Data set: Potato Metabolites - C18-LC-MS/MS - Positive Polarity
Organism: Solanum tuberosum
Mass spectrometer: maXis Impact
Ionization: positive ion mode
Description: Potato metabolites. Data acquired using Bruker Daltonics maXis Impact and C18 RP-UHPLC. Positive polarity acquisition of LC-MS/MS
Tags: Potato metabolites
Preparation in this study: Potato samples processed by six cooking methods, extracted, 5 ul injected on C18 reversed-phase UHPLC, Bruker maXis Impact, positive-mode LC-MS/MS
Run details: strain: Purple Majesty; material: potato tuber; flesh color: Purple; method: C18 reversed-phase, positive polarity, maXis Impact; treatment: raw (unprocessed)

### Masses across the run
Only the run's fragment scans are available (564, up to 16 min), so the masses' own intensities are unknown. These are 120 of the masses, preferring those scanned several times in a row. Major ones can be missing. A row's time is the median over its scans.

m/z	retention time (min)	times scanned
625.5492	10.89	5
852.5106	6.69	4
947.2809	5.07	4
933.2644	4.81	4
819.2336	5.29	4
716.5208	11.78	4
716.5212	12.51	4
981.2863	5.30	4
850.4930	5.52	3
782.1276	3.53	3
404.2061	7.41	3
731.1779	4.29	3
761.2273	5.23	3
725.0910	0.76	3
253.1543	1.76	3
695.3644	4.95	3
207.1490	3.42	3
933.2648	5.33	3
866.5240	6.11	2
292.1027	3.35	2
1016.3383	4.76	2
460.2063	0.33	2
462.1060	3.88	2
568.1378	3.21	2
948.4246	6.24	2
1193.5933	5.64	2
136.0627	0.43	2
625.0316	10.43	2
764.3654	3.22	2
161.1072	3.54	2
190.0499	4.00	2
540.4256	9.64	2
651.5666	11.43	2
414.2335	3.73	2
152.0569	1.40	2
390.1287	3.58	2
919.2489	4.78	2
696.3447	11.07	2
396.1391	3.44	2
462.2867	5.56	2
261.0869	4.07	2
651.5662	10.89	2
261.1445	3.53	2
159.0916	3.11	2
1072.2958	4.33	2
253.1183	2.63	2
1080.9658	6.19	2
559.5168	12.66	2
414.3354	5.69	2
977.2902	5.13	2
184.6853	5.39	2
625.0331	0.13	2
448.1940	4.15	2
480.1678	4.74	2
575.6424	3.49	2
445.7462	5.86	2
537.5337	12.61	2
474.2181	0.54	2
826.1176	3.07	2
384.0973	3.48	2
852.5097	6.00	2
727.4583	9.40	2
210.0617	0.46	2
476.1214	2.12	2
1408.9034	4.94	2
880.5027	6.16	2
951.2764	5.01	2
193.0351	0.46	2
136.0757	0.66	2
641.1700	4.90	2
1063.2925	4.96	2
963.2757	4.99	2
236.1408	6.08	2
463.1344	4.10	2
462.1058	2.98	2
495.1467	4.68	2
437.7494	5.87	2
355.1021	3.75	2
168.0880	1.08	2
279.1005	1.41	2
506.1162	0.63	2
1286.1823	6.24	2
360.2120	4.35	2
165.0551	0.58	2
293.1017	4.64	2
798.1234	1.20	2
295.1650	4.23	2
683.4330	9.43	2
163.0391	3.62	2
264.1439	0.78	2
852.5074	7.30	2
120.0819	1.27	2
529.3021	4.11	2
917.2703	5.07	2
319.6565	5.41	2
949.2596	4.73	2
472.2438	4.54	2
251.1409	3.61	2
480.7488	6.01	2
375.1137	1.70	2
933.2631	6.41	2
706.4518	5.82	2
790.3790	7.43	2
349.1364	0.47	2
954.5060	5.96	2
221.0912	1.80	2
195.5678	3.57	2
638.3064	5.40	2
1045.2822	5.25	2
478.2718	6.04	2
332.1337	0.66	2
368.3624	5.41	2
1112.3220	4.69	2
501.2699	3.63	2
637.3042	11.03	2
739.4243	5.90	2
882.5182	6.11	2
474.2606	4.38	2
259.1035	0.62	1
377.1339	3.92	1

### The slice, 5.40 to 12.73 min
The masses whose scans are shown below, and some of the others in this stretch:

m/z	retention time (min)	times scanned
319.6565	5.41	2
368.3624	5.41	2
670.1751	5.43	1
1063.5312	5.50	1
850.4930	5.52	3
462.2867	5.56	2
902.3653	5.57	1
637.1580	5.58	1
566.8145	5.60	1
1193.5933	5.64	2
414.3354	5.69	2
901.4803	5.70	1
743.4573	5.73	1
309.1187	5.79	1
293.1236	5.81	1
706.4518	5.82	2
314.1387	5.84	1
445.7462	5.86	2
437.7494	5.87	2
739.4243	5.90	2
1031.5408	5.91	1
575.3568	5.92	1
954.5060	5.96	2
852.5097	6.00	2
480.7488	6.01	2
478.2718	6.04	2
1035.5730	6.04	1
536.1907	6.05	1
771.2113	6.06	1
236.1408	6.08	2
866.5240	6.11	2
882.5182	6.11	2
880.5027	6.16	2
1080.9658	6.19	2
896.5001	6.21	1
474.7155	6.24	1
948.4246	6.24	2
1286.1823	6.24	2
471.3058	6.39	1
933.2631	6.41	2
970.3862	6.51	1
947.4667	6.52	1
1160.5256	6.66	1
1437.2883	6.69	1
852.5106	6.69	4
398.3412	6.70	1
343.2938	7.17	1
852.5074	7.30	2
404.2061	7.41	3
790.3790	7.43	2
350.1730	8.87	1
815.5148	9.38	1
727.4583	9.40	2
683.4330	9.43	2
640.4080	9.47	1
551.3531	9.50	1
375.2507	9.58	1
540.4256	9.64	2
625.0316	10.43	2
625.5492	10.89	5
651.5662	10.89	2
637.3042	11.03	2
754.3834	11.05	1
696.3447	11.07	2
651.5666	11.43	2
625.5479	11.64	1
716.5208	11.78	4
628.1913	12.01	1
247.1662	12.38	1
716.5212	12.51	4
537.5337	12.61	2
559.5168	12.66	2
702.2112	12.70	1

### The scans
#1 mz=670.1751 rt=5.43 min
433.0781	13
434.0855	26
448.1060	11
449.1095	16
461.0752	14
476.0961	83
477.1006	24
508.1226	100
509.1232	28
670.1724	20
Mass differences fit C6H10O5 to 508.1226. Tentative formulas, best first: C32H32NO15+, score 0.19.

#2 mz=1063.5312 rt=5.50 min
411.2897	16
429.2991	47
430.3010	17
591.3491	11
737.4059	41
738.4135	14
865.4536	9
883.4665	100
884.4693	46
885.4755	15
Mass differences fit C6H12O6 to 883.4665. Likely formula C51H84O24 ([M+H-H2O]+, ion C51H83O23+). This scan alone may not settle the call.

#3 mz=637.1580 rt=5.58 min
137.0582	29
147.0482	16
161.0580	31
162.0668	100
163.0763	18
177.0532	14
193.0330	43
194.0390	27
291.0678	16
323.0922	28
No confident match or formula.

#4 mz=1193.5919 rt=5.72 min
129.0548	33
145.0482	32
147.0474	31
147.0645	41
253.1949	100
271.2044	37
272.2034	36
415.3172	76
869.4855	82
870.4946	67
Fragments: 869.4855 C45H73O16+, 253.1949 C19H25+. Ion formula C57H93O26+; adduct and structure open. Class: Steroids and steroid derivatives.

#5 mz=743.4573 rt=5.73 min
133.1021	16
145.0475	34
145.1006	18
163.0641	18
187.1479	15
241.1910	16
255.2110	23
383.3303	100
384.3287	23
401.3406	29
Peaks explained: 401.3406 C27H45O2+, 383.3303 C27H43O+, 255.2110 C19H27+, 145.1006 C11H13+. Ion formula C39H67O13+; adduct and structure open. Class: Steroids and steroid derivatives.

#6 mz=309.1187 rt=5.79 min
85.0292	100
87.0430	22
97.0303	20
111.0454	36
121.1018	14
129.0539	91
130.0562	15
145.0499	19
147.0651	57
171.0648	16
Ion formula C12H21O9+; adduct and structure open.
Candidates for C12H22O10 [M+H-H2O]+, with the chance of each:
  0.08 Robinose, CC1OC(OCC2OC(O)C(O)C(O)C2O)C(O)C(O)C1O
  0.06 OCC1OC(OC2C(CO)OCC(O)C2O)C(O)C(O)C1O
  0.86 something else

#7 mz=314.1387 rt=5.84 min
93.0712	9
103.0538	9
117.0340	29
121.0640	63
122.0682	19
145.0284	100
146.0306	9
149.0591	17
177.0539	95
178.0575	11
C18H19NO4, seen as [M+H]+. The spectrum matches feruloyltyramine, COc1cc(C=CC(O)=NCCc2ccc(O)cc2)ccc1O (MSI level 2).

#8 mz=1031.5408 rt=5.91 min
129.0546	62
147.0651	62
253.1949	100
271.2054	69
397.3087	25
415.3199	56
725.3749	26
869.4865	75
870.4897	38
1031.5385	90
Assigned ions: 869.4865 C45H73O16+, 415.3199 C27H43O3+, 271.2054 C19H27O+, 253.1949 C19H25+, 147.0651 C6H11O4+, 129.0546 C6H9O3+. Ion formula C51H83O21+; adduct and structure open.

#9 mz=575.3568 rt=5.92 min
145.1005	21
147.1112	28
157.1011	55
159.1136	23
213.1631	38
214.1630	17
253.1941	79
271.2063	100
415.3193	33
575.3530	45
Ion formula probably C33H51O8+.

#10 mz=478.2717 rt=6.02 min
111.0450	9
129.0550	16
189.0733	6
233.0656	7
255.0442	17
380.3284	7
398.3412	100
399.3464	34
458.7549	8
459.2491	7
By mass alone: 129.0550 C6H9O3+, 111.0450 C6H7O2+.

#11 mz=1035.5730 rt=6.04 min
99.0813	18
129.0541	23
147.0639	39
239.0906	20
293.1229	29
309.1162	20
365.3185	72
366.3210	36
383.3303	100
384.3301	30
Likely formula C51H86O21 ([M+H]+, ion C51H87O21+).
Candidates for C51H86O21 [M+H]+, with the chance of each:
  0.16 Spongiosides a, CC(C)CCC(O)C(C)C1C(OC2OC(CO)C(O)C(O)C2O)CC2C3CC=C4CC(OC5OC(CO)C(OC6OC(C)C(O)C(O)C6O)C(O)C5OC5OC(C)C(O)C(O)C5O)CCC4(C)C3CCC21C
  0.84 something else

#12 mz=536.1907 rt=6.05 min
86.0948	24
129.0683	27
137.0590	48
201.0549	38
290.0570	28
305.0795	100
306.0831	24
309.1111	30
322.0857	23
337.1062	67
Unassigned.

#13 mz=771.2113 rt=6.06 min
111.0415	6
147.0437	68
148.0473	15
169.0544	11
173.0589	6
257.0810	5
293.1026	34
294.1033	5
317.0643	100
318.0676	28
Ion formula C37H39O18+; adduct and structure open. Class: Flavonoids.

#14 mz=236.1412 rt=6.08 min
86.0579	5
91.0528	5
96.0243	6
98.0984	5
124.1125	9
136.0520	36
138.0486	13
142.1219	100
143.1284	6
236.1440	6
By mass alone: 124.1125 C8H14N+.

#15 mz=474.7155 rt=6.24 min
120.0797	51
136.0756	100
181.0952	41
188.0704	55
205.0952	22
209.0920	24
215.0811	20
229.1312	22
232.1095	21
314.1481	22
No confident match or formula.

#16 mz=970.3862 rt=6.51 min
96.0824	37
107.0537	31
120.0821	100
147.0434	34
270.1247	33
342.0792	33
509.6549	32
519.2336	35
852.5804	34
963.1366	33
Unknown.

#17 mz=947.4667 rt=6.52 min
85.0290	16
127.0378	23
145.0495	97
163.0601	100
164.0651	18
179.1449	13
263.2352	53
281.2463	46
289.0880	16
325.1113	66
Likely formula C42H74O23 ([M+H]+, ion C42H75O23+).
Candidates for C42H74O23 [M+H]+, with the chance of each:
  0.19 CC(CCCCCCC=CCCCCCCCC(=O)OC1OC(CO)C(O)C(O)C1OC1OC(CO)C(O)C(O)C1O)OC1OC(CO)C(O)C(O)C1OC1OC(CO)C(O)C(O)C1O
  0.81 something else

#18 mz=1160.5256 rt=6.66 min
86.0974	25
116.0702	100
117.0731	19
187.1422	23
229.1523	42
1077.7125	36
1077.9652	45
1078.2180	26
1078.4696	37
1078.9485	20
By mass alone: 116.0702 C5H10NO2+, 86.0974 C5H12N+. Possible markers: 86.0974 (leucine or isoleucine immonium).

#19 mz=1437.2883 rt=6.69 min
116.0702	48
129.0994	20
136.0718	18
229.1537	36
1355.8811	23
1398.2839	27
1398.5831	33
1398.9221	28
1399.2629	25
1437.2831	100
By mass alone: 116.0702 C5H10NO2+.

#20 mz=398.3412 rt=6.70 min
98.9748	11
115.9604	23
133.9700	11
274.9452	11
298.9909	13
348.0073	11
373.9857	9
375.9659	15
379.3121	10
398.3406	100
Ion formula probably C27H44NO+.

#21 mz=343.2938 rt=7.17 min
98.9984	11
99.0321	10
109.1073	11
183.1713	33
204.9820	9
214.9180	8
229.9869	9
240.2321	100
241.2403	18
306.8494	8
Ion formula probably C19H39N2O3+.

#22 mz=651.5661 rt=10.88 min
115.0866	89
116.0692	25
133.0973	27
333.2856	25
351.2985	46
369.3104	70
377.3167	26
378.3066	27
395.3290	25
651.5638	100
Ion formula probably C39H75N2O5+.
Candidates for C39H74N2O5 [M+H]+, with the chance of each:
  0.15 CCCCCCCCC=CCCCCCCCC(=O)OC(CCCCCCCC)CCCCCCC(=O)NC(CCCN)C(=O)O
  0.07 CCCCCCC=CCCCCCCCC(=O)OC(CCCCCCCCC)CCCCCCCC(=O)NC(CCCN)C(=O)O
  0.78 something else

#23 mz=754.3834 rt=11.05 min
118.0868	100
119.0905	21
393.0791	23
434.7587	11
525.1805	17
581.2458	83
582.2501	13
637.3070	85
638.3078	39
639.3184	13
Level 4: C40H48FN9O5 | [M+H]+.

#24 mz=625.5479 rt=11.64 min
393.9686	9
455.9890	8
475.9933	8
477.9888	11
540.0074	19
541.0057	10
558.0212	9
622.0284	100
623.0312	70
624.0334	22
Ion formula C37H73N2O5+; adduct and structure open. Much of the strong signal is not assigned to this ion.

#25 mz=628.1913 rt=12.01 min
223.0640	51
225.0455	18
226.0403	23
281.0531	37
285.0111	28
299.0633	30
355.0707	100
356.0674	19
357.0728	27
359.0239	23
No annotation.

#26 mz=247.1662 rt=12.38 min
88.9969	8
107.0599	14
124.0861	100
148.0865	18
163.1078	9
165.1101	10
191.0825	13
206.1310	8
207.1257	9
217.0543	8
Assigned ions: 148.0865 C8H10N3+, 124.0861 C6H10N3+, 107.0599 C6H7N2+. Ion formula C12H19N6+; adduct and structure open.

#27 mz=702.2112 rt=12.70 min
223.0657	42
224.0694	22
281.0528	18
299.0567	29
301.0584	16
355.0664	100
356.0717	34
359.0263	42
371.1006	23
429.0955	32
C30H35F3N3O13+ fits the precursor's mass; [M+H]+ of C30H34F3N3O13. Structure not assigned.

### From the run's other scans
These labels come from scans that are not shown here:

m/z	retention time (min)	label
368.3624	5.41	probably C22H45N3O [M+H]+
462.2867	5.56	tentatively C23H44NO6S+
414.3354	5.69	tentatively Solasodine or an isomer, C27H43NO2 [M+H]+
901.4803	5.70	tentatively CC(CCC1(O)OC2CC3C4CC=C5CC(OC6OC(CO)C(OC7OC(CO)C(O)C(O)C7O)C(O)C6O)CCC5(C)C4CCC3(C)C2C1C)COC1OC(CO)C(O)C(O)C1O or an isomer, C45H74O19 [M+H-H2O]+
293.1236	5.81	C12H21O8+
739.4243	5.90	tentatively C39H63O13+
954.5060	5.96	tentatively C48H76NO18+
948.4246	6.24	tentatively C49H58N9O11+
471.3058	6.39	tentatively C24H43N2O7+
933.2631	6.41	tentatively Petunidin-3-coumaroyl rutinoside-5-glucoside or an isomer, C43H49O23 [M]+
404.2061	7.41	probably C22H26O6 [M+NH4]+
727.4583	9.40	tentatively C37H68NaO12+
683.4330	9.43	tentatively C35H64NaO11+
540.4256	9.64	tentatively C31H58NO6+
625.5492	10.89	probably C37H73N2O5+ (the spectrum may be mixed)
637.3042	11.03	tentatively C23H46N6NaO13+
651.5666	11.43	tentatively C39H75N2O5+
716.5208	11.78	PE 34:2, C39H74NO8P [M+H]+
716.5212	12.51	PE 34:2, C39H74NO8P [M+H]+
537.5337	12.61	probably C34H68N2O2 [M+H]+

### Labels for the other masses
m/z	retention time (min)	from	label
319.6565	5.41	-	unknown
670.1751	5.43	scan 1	unknown
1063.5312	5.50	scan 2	probably C51H84O24 [M+H-H2O]+
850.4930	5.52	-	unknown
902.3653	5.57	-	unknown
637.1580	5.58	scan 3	unknown
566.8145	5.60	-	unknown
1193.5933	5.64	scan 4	C57H93O26+
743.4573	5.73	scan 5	C39H67O13+
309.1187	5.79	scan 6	C12H21O9+
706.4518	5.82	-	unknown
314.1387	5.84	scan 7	putatively feruloyltyramine, C18H19NO4 [M+H]+
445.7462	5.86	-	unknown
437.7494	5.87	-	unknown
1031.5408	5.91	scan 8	C51H83O21+
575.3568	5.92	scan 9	tentatively C33H51O8+
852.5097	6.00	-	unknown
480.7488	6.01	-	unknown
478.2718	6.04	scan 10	unknown
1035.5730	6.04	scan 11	probably C51H86O21 [M+H]+
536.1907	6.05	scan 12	unknown
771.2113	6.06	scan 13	C37H39O18+
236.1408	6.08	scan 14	unknown
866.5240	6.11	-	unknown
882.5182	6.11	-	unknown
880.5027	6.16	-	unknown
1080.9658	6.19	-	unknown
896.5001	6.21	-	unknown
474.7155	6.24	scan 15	unknown
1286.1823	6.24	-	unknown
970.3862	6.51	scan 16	unknown
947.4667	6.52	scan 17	probably C42H74O23 [M+H]+
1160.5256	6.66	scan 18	unknown
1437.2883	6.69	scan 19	unknown
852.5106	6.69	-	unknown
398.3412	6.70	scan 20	tentatively C27H44NO+
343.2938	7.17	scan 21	tentatively C19H39N2O3+
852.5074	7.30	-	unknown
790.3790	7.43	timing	probably [2M+NH4]+ of the molecule that gives 404.2061 (C22H26O6)
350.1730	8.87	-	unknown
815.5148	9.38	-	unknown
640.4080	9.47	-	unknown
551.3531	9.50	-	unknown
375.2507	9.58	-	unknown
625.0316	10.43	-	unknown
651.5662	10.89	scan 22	tentatively C39H75N2O5+
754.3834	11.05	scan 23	probably C40H48FN9O5 [M+H]+
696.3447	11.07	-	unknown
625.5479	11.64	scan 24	probably C37H73N2O5+ (the spectrum may be mixed)
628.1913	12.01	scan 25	unknown
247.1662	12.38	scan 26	C12H19N6+
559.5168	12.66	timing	probably [M+Na]+ of the molecule that gives 537.5337 (C34H68N2O2)
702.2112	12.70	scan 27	probably C30H34F3N3O13 [M+H]+

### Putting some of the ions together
- At 7.41 min, 2 masses probably come from one molecule, C22H26O6: 404.2061 [M+NH4]+ and 790.3790 [2M+NH4]+.
- At 12.61 min, 2 masses probably come from one molecule, C34H68N2O2: 537.5337 [M+H]+ and 559.5168 [M+Na]+.